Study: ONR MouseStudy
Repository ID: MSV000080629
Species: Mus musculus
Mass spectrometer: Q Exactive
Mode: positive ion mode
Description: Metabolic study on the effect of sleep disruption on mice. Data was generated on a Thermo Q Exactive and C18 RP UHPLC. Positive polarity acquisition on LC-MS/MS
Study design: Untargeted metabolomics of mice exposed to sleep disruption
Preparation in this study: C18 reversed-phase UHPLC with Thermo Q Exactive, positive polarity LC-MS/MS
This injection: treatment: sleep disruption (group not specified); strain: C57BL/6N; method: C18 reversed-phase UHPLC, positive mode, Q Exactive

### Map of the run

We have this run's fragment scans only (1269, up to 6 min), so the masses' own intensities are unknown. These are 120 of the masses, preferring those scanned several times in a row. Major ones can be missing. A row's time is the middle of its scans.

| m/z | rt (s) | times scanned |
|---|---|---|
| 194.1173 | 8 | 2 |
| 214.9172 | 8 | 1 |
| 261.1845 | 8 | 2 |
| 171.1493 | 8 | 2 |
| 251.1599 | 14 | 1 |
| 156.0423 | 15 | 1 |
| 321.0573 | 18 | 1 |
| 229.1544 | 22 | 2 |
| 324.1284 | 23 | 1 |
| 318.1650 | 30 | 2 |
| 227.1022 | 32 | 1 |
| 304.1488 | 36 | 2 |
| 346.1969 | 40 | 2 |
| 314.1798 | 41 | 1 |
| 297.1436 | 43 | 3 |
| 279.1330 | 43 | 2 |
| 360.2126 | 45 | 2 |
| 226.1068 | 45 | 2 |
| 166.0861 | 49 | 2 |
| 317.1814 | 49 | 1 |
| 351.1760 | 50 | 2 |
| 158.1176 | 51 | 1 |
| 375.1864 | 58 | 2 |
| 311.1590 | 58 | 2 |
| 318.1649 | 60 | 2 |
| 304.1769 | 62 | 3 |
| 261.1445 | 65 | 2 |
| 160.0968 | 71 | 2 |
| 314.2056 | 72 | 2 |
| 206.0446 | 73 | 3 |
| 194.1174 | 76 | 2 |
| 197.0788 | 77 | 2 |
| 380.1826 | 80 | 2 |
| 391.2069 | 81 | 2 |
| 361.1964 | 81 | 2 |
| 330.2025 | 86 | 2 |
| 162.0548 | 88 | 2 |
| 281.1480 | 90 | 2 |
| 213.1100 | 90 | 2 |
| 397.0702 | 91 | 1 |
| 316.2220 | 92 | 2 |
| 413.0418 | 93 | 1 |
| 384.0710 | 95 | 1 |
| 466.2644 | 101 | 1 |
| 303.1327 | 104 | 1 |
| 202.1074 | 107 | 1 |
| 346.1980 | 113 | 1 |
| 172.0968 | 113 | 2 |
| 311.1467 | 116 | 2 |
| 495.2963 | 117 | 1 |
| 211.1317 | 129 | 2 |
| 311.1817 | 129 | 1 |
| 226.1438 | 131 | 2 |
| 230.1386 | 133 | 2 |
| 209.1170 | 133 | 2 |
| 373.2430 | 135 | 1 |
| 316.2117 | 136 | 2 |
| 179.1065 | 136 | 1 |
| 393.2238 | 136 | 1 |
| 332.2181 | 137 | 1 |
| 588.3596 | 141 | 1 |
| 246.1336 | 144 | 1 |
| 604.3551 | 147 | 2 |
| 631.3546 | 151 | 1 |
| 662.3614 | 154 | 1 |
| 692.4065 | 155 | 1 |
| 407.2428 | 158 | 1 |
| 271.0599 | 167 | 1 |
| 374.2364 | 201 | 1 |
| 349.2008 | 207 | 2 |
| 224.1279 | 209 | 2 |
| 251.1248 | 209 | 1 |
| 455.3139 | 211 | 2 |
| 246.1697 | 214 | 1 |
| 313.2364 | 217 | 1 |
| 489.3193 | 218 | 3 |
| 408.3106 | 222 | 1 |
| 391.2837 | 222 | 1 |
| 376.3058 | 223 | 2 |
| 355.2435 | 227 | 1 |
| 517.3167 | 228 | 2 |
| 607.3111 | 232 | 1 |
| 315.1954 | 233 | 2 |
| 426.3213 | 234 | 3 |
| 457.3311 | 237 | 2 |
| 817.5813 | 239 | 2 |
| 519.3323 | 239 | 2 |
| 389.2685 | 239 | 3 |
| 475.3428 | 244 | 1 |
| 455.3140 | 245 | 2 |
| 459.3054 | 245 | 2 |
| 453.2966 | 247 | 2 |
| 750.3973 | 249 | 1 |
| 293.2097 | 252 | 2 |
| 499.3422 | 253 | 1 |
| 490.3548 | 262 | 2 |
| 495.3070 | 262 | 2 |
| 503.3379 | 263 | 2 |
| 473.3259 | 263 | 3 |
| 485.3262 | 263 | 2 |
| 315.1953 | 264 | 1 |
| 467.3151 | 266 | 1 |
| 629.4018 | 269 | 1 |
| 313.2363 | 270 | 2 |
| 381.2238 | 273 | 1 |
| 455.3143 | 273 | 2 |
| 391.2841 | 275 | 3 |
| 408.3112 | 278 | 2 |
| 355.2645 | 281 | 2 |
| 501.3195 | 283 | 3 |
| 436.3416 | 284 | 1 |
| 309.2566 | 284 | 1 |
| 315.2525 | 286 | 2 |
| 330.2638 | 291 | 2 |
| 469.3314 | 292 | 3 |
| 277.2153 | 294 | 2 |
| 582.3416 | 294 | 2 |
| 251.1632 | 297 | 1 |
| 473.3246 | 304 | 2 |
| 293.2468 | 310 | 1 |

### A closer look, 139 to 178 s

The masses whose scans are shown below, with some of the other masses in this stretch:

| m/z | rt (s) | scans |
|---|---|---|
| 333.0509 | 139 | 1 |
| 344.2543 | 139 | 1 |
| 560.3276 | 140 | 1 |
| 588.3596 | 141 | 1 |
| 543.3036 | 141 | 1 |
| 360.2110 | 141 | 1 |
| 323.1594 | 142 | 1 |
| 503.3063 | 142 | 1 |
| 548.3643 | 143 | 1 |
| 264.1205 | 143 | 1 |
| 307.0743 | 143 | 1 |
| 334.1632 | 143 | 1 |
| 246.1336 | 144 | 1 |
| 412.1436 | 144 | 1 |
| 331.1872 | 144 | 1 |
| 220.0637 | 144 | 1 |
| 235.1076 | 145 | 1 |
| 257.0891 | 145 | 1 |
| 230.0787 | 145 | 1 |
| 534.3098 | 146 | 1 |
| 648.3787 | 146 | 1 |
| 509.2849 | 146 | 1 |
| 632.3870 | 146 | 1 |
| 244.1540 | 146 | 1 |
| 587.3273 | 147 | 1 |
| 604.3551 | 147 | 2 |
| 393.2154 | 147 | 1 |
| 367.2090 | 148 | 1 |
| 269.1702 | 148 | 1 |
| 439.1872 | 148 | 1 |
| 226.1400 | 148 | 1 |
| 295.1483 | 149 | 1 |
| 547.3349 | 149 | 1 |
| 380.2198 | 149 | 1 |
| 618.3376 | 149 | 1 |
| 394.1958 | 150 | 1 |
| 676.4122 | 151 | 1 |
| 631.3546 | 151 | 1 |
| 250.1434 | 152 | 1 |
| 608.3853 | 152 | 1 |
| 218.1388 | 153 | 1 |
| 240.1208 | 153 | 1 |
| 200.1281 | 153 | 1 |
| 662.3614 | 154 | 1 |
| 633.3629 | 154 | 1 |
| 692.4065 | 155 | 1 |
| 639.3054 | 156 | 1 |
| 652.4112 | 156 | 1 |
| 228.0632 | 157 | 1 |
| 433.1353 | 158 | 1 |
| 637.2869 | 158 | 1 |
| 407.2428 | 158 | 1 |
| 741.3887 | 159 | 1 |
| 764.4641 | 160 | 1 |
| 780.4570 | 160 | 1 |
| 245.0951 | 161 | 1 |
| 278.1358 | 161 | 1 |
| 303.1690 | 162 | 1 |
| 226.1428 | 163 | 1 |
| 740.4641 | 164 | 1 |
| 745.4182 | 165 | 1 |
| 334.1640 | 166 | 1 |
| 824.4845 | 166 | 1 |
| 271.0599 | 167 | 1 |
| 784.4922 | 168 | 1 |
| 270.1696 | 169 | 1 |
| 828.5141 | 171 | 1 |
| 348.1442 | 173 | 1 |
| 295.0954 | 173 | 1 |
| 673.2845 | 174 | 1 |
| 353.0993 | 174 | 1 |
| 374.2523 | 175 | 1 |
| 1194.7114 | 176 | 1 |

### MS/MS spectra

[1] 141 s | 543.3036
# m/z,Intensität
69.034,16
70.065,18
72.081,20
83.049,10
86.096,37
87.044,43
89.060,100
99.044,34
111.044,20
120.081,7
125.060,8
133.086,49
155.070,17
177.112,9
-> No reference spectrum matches. No confident formula. Low-mass fragments fit 120.081 C8H10N+, 89.060 C4H9O2+, 87.044 C4H7O2+, 86.096 C5H12N+, 83.049 C5H7O+, 72.081 C4H10N+, 70.065 C4H8N+, 69.034 C4H5O+. Often a marker: 89.060 (polyethylene glycol unit), 86.096 (leucine or isoleucine immonium), 70.065 (proline immonium); isomers are possible.

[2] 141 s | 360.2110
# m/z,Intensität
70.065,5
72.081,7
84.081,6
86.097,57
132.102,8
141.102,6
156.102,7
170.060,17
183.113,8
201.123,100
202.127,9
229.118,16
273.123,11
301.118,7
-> C16H30N3O6+; most likely C16H29N3O6 as [M+H]+. No structure assigned. Confidence 0.95. Likely class: Polypeptides.
Peak assignments:
- 229.118 C10H17N2O4+ (loss of C6H13NO2)
- 201.123 C9H17N2O3+ (loss of C7H13NO3)
- 183.113 C9H15N2O2+ (loss of C7H15NO4)
- 170.060 C11H8NO+
- 156.102 C8H14NO2+
- 141.102 C7H13N2O+
- 132.102 C6H14NO2+
- 86.097 C5H12N+
- 84.081 C5H10N+
- 72.081 C4H10N+
- 70.065 C4H8N+
Chance of each structure for C16H29N3O6 [M+H]+:
- Asp-Ile-Ile, CCC(C)C(NC(=O)C(NC(=O)C(N)CC(=O)O)C(C)CC)C(=O)O, p=0.11
- Asp-Leu-Ile, CCC(C)C(NC(=O)C(CC(C)C)NC(=O)C(N)CC(=O)O)C(=O)O, p=0.08
- Asp-Leu-Leu, CC(C)CC(NC(=O)C(CC(C)C)NC(=O)C(N)CC(=O)O)C(=O)O, p=0.07
- Asp-Ile-Leu, CCC(C)C(NC(=O)C(N)CC(=O)O)C(=O)NC(CC(C)C)C(=O)O, p=0.07
- none of these, p=0.67

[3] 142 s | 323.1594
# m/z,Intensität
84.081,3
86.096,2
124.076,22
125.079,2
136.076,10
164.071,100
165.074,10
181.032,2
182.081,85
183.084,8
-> Best ion formula, uncertain: C16H23N2O5+. Confidence 0.51.
Peak assignments:
- 182.081 C9H12NO3+ (loss of C7H11NO2)
- 164.071 C9H10NO2+ (loss of C7H13NO3)
- 136.076 C8H10NO+ (loss of C8H13NO4)
- 124.076 C7H10NO+ (loss of C9H13NO4)

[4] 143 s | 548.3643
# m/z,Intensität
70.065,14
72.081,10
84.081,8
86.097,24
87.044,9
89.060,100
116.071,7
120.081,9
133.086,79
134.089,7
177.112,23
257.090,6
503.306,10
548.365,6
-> Best ion formula, uncertain: C24H54NO12+. Confidence 0.66.
Peak assignments:
- 548.365 precursor
- 503.306 C22H47O12+ (loss of C2H7N)
- 177.112 C8H17O4+
- 133.086 C6H13O3+
- 120.081 C8H10N+
- 116.071 C5H10NO2+
- 89.060 C4H9O2+
- 87.044 C4H7O2+
- 86.097 C5H12N+
- 84.081 C5H10N+
- 72.081 C4H10N+
- 70.065 C4H8N+

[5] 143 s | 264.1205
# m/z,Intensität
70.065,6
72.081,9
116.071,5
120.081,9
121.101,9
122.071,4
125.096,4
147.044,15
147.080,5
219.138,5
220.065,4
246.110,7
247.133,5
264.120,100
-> Best ion formula, uncertain: C12H19NNaO4+. This ion alone may not settle the call. Confidence 0.82.
Peak assignments:
- 264.120 precursor
- 246.110 C12H17NNaO3+ (loss of H2O)
- 147.080 C10H11O+
- 147.044 C9H7O2+
- 125.096 C8H13O+ (loss of C4H6NNaO3)
- 121.101 C9H13+ (loss of C3H6NNaO4)
- 120.081 C8H10N+ (loss of C4H9NaO4)
- 116.071 C5H10NO2+ (loss of C7H9NaO2)
- 72.081 C4H10N+ (loss of C8H9NaO4)
- 70.065 C4H8N+ (loss of C8H11NaO4)

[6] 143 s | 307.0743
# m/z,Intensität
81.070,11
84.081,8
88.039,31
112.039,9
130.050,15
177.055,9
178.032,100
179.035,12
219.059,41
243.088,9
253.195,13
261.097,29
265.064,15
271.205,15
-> C14H15N2O4S+; most likely C14H14N2O4S as [M+H]+. No structure assigned. Confidence 0.79.
Peak assignments:
- 265.064 C12H13N2O3S+ (loss of C2H2O)
- 219.059 C11H11N2OS+ (loss of C3H4O3)
- 178.032 C9H8NOS+ (loss of C5H7NO3)
- 177.055 C10H9O3+ (loss of C4H6N2OS)
- 130.050 C5H8NO3+ (loss of C9H7NOS)
- 112.039 C5H6NO2+ (loss of C9H9NO2S)
- 88.039 C3H6NO2+
- 84.081 C5H10N+
- 81.070 C6H9+

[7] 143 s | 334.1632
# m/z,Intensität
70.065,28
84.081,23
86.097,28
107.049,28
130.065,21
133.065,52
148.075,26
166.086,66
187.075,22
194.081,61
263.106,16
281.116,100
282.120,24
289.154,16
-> Best ion formula, uncertain: C18H24NO5+. This ion alone may not settle the call. Confidence 0.66.
Peak assignments:
- 281.116 C18H17O3+ (loss of 2 H2O + NH3)
- 263.106 C18H15O2+
- 194.081 C10H12NO3+ (loss of C8H12O2)
- 187.075 C12H11O2+ (loss of C6H13NO3)
- 166.086 C9H12NO2+ (loss of C9H12O3)
- 148.075 C9H10NO+ (loss of C9H14O4)
- 133.065 C9H9O+
- 130.065 C9H8N+
- 107.049 C7H7O+
- 86.097 C5H12N+
- 84.081 C5H10N+
- 70.065 C4H8N+

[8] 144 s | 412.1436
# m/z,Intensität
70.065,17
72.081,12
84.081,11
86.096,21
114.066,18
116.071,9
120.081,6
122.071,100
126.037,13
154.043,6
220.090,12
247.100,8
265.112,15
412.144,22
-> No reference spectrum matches. No confident formula. Low-mass fragments fit 120.081 C8H10N+, 116.071 C5H10NO2+, 86.096 C5H12N+, 84.081 C5H10N+, 72.081 C4H10N+, 70.065 C4H8N+. Often a marker: 86.096 (leucine or isoleucine immonium), 70.065 (proline immonium); isomers are possible.

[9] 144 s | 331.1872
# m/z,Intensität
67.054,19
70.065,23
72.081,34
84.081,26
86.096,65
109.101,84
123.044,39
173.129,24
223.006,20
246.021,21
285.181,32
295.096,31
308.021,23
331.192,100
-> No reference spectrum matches. No confident formula. Losses from the precursor: CH2O2 to 285.181. Low-mass fragments fit 109.101 C8H13+, 86.096 C5H12N+, 84.081 C5H10N+, 72.081 C4H10N+, 70.065 C4H8N+, 67.054 C5H7+. Often a marker: 86.096 (leucine or isoleucine immonium), 84.081 (lysine or pipecolate immonium), 70.065 (proline immonium); isomers are possible.

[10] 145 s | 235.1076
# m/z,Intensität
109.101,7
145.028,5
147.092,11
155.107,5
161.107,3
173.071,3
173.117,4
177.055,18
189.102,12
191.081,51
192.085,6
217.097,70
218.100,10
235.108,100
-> Tentatively 4-(2-hydroxyethyl)-6,7-dimethyl-1H-quinoxaline-2,3-dione, Cc1cc2[nH]c(=O)c(=O)n(CCO)c2cc1C (C12H14N2O3, [M+H]+). Confidence 0.59.
Peak assignments:
- 235.108 precursor
- 217.097 C12H13N2O2+ (loss of H2O)
- 191.081 C10H11N2O2+ (loss of C2H4O)
- 189.102 C11H13N2O+ (loss of CH2O2)
- 177.055 C10H9O3+ (loss of C2H6N2)
- 173.071 C10H9N2O+ (loss of C2H6O2)
- 161.107 C10H13N2+ (loss of C2H2O3)
- 147.092 C9H11N2+ (loss of C3H4O3)
- 145.028 C9H5O2+ (loss of C3H10N2O)
- 109.101 C8H13+ (loss of C4H2N2O3)
Chance of each structure for C12H14N2O3 [M+H]+:
- 4-(2-hydroxyethyl)-6,7-dimethyl-1H-quinoxaline-2,3-dione, Cc1cc2[nH]c(=O)c(=O)n(CCO)c2cc1C, p=0.59
- 6-methyl-4-morpholin-4-yl-1H-furo[3,4-c]pyridin-3-one, Cc1cc2c(c(N3CCOCC3)n1)C(=O)OC2, p=0.06
- none of these, p=0.35

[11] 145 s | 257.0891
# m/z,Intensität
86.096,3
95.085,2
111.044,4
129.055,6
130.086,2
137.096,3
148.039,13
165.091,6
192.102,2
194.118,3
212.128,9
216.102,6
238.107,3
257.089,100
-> Elutes with scan 10, and together they fit one molecule, C12H14N2O3, as [M+H]+ there and [M+Na]+ here. Tentatively 4-(2-hydroxyethyl)-6,7-dimethyl-1H-quinoxaline-2,3-dione, Cc1cc2[nH]c(=O)c(=O)n(CCO)c2cc1C (C12H14N2O3, [M+Na]+). This ion alone may not settle the call. Confidence 0.54.
Peak assignments:
- 257.089 precursor
- 192.102 C11H14NO2+ (loss of CNNaO)
- 165.091 C10H13O2+ (loss of C2HN2NaO)
- 148.039 C8H6NO2+ (loss of C4H8NNaO)
- 137.096 C9H13O+ (loss of C3HN2NaO2)
- 130.086 C6H12NO2+ (loss of C6H2NNaO)
- 129.055 C6H9O3+ (loss of C6H5N2Na)
- 111.044 C6H7O2+ (loss of C6H7N2NaO)
- 95.085 C7H11+ (loss of C5H3N2NaO3)

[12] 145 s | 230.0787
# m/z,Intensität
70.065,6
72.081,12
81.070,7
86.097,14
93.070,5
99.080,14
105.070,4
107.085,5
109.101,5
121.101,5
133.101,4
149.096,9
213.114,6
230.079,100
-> Best ion formula, uncertain: C11H13NNaO3+. Confidence 0.82.
Peak assignments:
- 230.079 precursor
- 149.096 C10H13O+ (loss of CNNaO2)
- 133.101 C10H13+ (loss of CNNaO3)
- 121.101 C9H13+ (loss of C2NNaO3)
- 109.101 C8H13+ (loss of C3NNaO3)
- 107.085 C8H11+ (loss of C3H2NNaO3)
- 105.070 C8H9+ (loss of C3H4NNaO3)
- 99.080 C6H11O+ (loss of C5H2NNaO2)
- 93.070 C7H9+ (loss of C4H4NNaO3)
- 81.070 C6H9+ (loss of C5H4NNaO3)
- 72.081 C4H10N+ (loss of C7H3NaO3)
- 70.065 C4H8N+ (loss of C7H5NaO3)

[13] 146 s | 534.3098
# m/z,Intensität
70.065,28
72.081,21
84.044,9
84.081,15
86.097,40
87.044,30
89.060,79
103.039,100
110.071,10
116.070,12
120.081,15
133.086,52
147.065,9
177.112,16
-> Best ion formula, uncertain: C22H48NO13+. Confidence 0.54.
Peak assignments:
- 177.112 C8H17O4+
- 147.065 C6H11O4+
- 133.086 C6H13O3+
- 103.039 C4H7O3+
- 89.060 C4H9O2+
- 87.044 C4H7O2+

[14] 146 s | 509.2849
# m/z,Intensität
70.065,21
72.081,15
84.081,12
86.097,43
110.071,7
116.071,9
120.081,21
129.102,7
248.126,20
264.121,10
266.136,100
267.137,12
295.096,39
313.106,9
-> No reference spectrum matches. No confident formula. Low-mass fragments fit 120.081 C8H10N+, 116.071 C5H10NO2+, 86.097 C5H12N+, 84.081 C5H10N+, 72.081 C4H10N+, 70.065 C4H8N+. Often a marker: 120.081 (phenylalanine immonium), 70.065 (proline immonium); isomers are possible.

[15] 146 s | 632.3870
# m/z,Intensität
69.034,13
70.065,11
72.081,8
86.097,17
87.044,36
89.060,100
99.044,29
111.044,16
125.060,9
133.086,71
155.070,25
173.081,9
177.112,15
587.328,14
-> Best ion formula, uncertain: C28H58NO14+. Confidence 0.59.
Peak assignments:
- 587.328 C26H51O14+ (loss of C2H7N)
- 177.112 C8H17O4+
- 173.081 C8H13O4+
- 155.070 C8H11O3+
- 133.086 C6H13O3+
- 125.060 C7H9O2+
- 111.044 C6H7O2+
- 99.044 C5H7O2+
- 89.060 C4H9O2+
- 87.044 C4H7O2+
- 69.034 C4H5O+

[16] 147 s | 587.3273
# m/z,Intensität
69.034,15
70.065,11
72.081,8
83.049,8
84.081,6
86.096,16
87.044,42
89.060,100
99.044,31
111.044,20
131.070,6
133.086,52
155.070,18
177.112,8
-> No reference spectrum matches. No confident formula. Low-mass fragments fit 89.060 C4H9O2+, 87.044 C4H7O2+, 86.096 C5H12N+, 84.081 C5H10N+, 83.049 C5H7O+, 72.081 C4H10N+, 70.065 C4H8N+, 69.034 C4H5O+. Often a marker: 89.060 (polyethylene glycol unit), 86.096 (leucine or isoleucine immonium); isomers are possible.

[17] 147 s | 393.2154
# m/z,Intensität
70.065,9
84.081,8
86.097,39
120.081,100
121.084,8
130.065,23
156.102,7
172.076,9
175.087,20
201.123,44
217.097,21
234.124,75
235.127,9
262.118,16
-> Best ion formula, uncertain: C19H29N4O5+. This scan alone may not settle the call. Confidence 0.74.
Peak assignments:
- 262.118 C13H16N3O3+ (loss of C6H13NO2)
- 234.124 C12H16N3O2+ (loss of C7H13NO3)
- 217.097 C12H13N2O2+ (loss of C7H16N2O3)
- 201.123 C9H17N2O3+ (loss of C10H12N2O2)
- 175.087 C10H11N2O+
- 172.076 C11H10NO+
- 156.102 C8H14NO2+
- 130.065 C9H8N+
- 120.081 C8H10N+
- 86.097 C5H12N+
- 84.081 C5H10N+
- 70.065 C4H8N+

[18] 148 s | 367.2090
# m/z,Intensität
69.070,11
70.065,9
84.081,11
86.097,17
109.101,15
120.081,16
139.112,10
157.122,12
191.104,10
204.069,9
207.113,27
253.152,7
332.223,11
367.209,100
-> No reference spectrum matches. No confident formula. Low-mass fragments fit 157.122 C9H17O2+, 120.081 C8H10N+, 109.101 C8H13+, 86.097 C5H12N+, 84.081 C5H10N+, 70.065 C4H8N+, 69.070 C5H9+. Often a marker: 120.081 (phenylalanine immonium), 86.097 (leucine or isoleucine immonium), 84.081 (lysine or pipecolate immonium); isomers are possible.

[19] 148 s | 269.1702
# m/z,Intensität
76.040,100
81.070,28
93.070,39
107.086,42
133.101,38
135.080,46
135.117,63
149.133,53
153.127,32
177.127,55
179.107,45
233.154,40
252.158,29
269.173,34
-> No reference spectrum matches. No confident formula. Low-mass fragments fit 149.133 C11H17+, 93.070 C7H9+, 81.070 C6H9+, 76.040 C2H6NO2+.

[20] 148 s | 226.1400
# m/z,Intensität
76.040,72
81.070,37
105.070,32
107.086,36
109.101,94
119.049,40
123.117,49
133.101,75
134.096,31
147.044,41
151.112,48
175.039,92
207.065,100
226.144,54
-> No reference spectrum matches. No confident formula. Low-mass fragments fit 76.040 C2H6NO2+.

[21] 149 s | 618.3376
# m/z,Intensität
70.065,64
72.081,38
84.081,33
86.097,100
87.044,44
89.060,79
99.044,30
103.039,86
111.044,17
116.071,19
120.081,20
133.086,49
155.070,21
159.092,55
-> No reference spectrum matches. No confident formula. Low-mass fragments fit 159.092 C10H11N2+, 120.081 C8H10N+, 116.071 C5H10NO2+, 111.044 C6H7O2+, 103.039 C4H7O3+, 99.044 C5H7O2+, 89.060 C4H9O2+, 87.044 C4H7O2+, 86.097 C5H12N+, 84.081 C5H10N+, 72.081 C4H10N+, 70.065 C4H8N+. Often a marker: 159.092 (tryptophan immonium), 120.081 (phenylalanine immonium), 89.060 (polyethylene glycol unit); isomers are possible.

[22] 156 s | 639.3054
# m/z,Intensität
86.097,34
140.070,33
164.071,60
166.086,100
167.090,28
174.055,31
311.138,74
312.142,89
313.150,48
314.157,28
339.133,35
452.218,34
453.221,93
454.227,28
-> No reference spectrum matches. No confident formula. Low-mass fragments fit 86.097 C5H12N+. Often a marker: 86.097 (leucine or isoleucine immonium); isomers are possible.

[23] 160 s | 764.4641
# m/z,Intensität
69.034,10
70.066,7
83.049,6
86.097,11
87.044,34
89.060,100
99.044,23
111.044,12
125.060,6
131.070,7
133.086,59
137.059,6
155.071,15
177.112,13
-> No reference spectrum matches. No confident formula. Low-mass fragments fit 155.071 C8H11O3+, 89.060 C4H9O2+, 87.044 C4H7O2+, 86.097 C5H12N+, 70.066 C4H8N+, 69.034 C4H5O+. Often a marker: 89.060 (polyethylene glycol unit); isomers are possible.

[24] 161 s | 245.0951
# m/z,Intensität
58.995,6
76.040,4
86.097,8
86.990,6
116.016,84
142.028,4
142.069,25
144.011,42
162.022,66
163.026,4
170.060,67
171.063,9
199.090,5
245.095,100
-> C10H17N2O3S+; most likely C10H16N2O3S as [M+H]+. No structure assigned. Confidence 0.83. Likely class: Carboxylic acids and derivatives.
Peak assignments:
- 245.095 precursor
- 199.090 C9H15N2OS+ (loss of CH2O2)
- 162.022 C5H8NO3S+ (loss of C5H9N)
- 144.011 C5H6NO2S+ (loss of C5H11NO)
- 142.069 C7H12NS+ (loss of C3H5NO3)
- 116.016 C4H6NOS+ (loss of C6H11NO2)
- 86.990 C3H3OS+ (loss of C7H14N2O2)
- 86.097 C5H12N+ (loss of C5H5NO3S)
- 76.040 C2H6NO2+ (loss of C8H11NOS)
- 58.995 C2H3S+ (loss of C8H14N2O3)

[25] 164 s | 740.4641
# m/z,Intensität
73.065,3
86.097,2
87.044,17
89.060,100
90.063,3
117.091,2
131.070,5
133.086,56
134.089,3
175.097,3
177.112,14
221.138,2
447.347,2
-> [M+NH4]+ of C32H66O17, probably HO-PEG16-OH, OCCOCCOCCOCCOCCOCCOCCOCCOCCOCCOCCOCCOCCOCCOCCOCCO. Confidence 0.84. Likely class: Organooxygen compounds.
Peak assignments:
- 177.112 C8H17O4+ (piece *CCOCCOCCOCCO)
- 133.086 C6H13O3+ (piece *CCOCCOCCO)
- 131.070 C6H11O3+
- 89.060 C4H9O2+ (piece *CCOCCO)
- 87.044 C4H7O2+
Chance of each structure for C32H66O17 [M+NH4]+:
- HO-PEG16-OH, OCCOCCOCCOCCOCCOCCOCCOCCOCCOCCOCCOCCOCCOCCOCCOCCO, p=0.84
- none of these, p=0.16

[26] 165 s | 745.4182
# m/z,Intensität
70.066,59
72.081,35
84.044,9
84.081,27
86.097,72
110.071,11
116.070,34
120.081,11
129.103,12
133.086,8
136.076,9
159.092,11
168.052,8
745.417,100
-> Elutes with scan 25, and the two masses fit one molecule, C32H66O17, as [M+NH4]+ there and [M+Na]+ here. Without that clue: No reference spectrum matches. No confident formula. Low-mass fragments fit 136.076 C8H10NO+, 129.103 C6H13N2O+, 120.081 C8H10N+, 116.070 C5H10NO2+, 86.097 C5H12N+, 84.081 C5H10N+, 84.044 C4H6NO+, 72.081 C4H10N+, 70.066 C4H8N+. Often a marker: 120.081 (phenylalanine immonium), 86.097 (leucine or isoleucine immonium), 84.081 (lysine or pipecolate immonium); isomers are possible.

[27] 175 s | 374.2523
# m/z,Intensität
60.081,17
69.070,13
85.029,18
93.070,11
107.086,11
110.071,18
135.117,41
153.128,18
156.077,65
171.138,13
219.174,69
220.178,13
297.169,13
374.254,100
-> C19H36NO6+; most likely C19H35NO6 as [M+H]+. No structure assigned. This scan alone may not settle the call. Confidence 0.87.
Peak assignments:
- 374.254 precursor
- 297.169 C16H25O5+
- 171.138 C10H19O2+
- 153.128 C10H17O+
- 135.117 C10H15+
- 107.086 C8H11+
- 93.070 C7H9+
- 85.029 C4H5O2+
- 69.070 C5H9+
- 60.081 C3H10N+

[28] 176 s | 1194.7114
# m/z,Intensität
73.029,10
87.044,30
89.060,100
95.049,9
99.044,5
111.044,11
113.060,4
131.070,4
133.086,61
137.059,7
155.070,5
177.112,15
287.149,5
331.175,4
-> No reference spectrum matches. No confident formula. Low-mass fragments fit 99.044 C5H7O2+, 89.060 C4H9O2+, 87.044 C4H7O2+, 73.029 C3H5O2+. Often a marker: 89.060 (polyethylene glycol unit); isomers are possible.

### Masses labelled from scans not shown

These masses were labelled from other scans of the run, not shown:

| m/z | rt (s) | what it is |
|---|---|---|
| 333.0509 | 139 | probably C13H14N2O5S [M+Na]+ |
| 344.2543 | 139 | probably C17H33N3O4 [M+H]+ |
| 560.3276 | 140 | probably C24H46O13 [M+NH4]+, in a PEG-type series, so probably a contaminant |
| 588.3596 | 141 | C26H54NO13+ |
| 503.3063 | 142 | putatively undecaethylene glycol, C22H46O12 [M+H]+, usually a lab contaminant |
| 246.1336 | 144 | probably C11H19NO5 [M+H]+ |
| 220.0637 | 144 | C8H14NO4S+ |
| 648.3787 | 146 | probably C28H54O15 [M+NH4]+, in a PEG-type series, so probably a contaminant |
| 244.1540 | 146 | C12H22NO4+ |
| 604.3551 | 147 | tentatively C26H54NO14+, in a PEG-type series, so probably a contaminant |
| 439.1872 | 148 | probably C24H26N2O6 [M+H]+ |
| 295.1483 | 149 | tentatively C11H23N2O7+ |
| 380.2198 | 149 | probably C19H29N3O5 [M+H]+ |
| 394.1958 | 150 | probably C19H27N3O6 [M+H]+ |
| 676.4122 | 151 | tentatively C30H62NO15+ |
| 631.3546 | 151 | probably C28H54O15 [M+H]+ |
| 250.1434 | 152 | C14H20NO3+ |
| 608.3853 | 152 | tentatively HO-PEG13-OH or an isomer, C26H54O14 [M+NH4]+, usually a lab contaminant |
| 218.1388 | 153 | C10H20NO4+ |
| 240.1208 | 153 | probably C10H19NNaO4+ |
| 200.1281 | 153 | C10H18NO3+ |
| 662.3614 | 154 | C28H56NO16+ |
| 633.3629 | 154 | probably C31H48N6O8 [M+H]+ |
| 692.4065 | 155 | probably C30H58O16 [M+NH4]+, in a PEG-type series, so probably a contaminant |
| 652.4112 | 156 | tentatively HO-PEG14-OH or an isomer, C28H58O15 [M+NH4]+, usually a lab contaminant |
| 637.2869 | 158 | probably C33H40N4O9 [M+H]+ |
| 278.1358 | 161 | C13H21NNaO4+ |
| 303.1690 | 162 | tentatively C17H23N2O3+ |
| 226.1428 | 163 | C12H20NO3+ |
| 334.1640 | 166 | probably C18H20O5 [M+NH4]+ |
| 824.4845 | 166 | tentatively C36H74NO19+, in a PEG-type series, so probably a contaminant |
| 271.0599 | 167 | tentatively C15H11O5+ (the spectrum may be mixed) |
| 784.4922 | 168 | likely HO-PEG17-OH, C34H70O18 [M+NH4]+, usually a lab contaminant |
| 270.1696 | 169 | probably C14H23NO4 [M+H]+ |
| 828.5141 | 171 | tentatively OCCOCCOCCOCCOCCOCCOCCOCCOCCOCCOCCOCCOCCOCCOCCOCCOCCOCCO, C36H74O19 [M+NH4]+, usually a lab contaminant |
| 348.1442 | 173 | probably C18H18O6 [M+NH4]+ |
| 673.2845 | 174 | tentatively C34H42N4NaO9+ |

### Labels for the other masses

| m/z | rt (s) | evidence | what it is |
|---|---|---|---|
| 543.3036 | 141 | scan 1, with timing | probably [M+H]+ of the molecule that gives 560.3276 (C24H46O13), in a PEG-type series, so probably a contaminant |
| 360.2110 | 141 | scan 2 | probably C16H29N3O6 [M+H]+ |
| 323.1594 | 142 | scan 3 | tentatively C16H23N2O5+ |
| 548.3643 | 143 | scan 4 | tentatively C24H54NO12+ |
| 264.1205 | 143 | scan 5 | tentatively C12H19NNaO4+ |
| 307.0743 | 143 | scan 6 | probably C14H14N2O4S [M+H]+ |
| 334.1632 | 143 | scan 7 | tentatively C18H24NO5+ |
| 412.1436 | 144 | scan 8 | unknown |
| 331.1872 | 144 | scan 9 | unknown |
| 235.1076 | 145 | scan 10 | tentatively 4-(2-hydroxyethyl)-6,7-dimethyl-1H-quinoxaline-2,3-dione, C12H14N2O3 [M+H]+ |
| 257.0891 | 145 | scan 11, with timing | probably [M+Na]+ of the molecule that gives 235.1076 (C12H14N2O3) |
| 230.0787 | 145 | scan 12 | tentatively C11H13NNaO3+ |
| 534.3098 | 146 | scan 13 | tentatively C22H48NO13+ |
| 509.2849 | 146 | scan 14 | unknown |
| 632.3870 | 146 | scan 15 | tentatively C28H58NO14+ |
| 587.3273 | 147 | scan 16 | unknown |
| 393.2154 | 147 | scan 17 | tentatively C19H29N4O5+ |
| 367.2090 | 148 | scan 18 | unknown |
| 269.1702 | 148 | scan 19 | unknown |
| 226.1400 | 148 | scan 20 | unknown |
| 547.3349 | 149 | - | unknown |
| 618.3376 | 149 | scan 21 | unknown |
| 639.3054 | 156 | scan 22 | unknown |
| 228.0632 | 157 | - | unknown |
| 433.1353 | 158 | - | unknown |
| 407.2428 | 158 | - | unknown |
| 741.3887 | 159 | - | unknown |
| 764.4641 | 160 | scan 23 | unknown |
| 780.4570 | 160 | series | probably a PEG-type polymer or detergent, in a series with steps of C2H4O |
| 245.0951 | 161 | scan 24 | probably C10H16N2O3S [M+H]+ |
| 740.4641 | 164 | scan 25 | likely HO-PEG16-OH, C32H66O17 [M+NH4]+, usually a lab contaminant |
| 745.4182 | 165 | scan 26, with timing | probably [M+Na]+ of the molecule that gives 740.4641 (likely HO-PEG16-OH), usually a lab contaminant |
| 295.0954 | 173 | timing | probably [M+H-2H2O]+ of the molecule that gives 348.1442 (C18H18O6) |
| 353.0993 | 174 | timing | probably [M+Na]+ of the molecule that gives 348.1442 (C18H18O6) |
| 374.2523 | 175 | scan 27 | probably C19H35NO6 [M+H]+ |
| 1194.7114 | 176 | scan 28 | unknown |

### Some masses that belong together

- At 140 s, 2 masses probably come from one molecule, C24H46O13, in a PEG-type series, so probably a contaminant: 560.3276 [M+NH4]+ and 543.3036 [M+H]+.
- At 145 s, 2 masses probably come from one molecule, tentatively 4-(2-hydroxyethyl)-6,7-dimethyl-1H-quinoxaline-2,3-dione (C12H14N2O3): 235.1076 [M+H]+ and 257.0891 [M+Na]+.
- At 164 s, 2 masses probably come from one molecule, likely HO-PEG16-OH (C32H66O17), usually a lab contaminant: 740.4641 [M+NH4]+ and 745.4182 [M+Na]+.
- At 173 s, 3 masses probably come from one molecule, C18H18O6: 348.1442 [M+NH4]+, 353.0993 [M+Na]+ and 295.0954 [M+H-2H2O]+.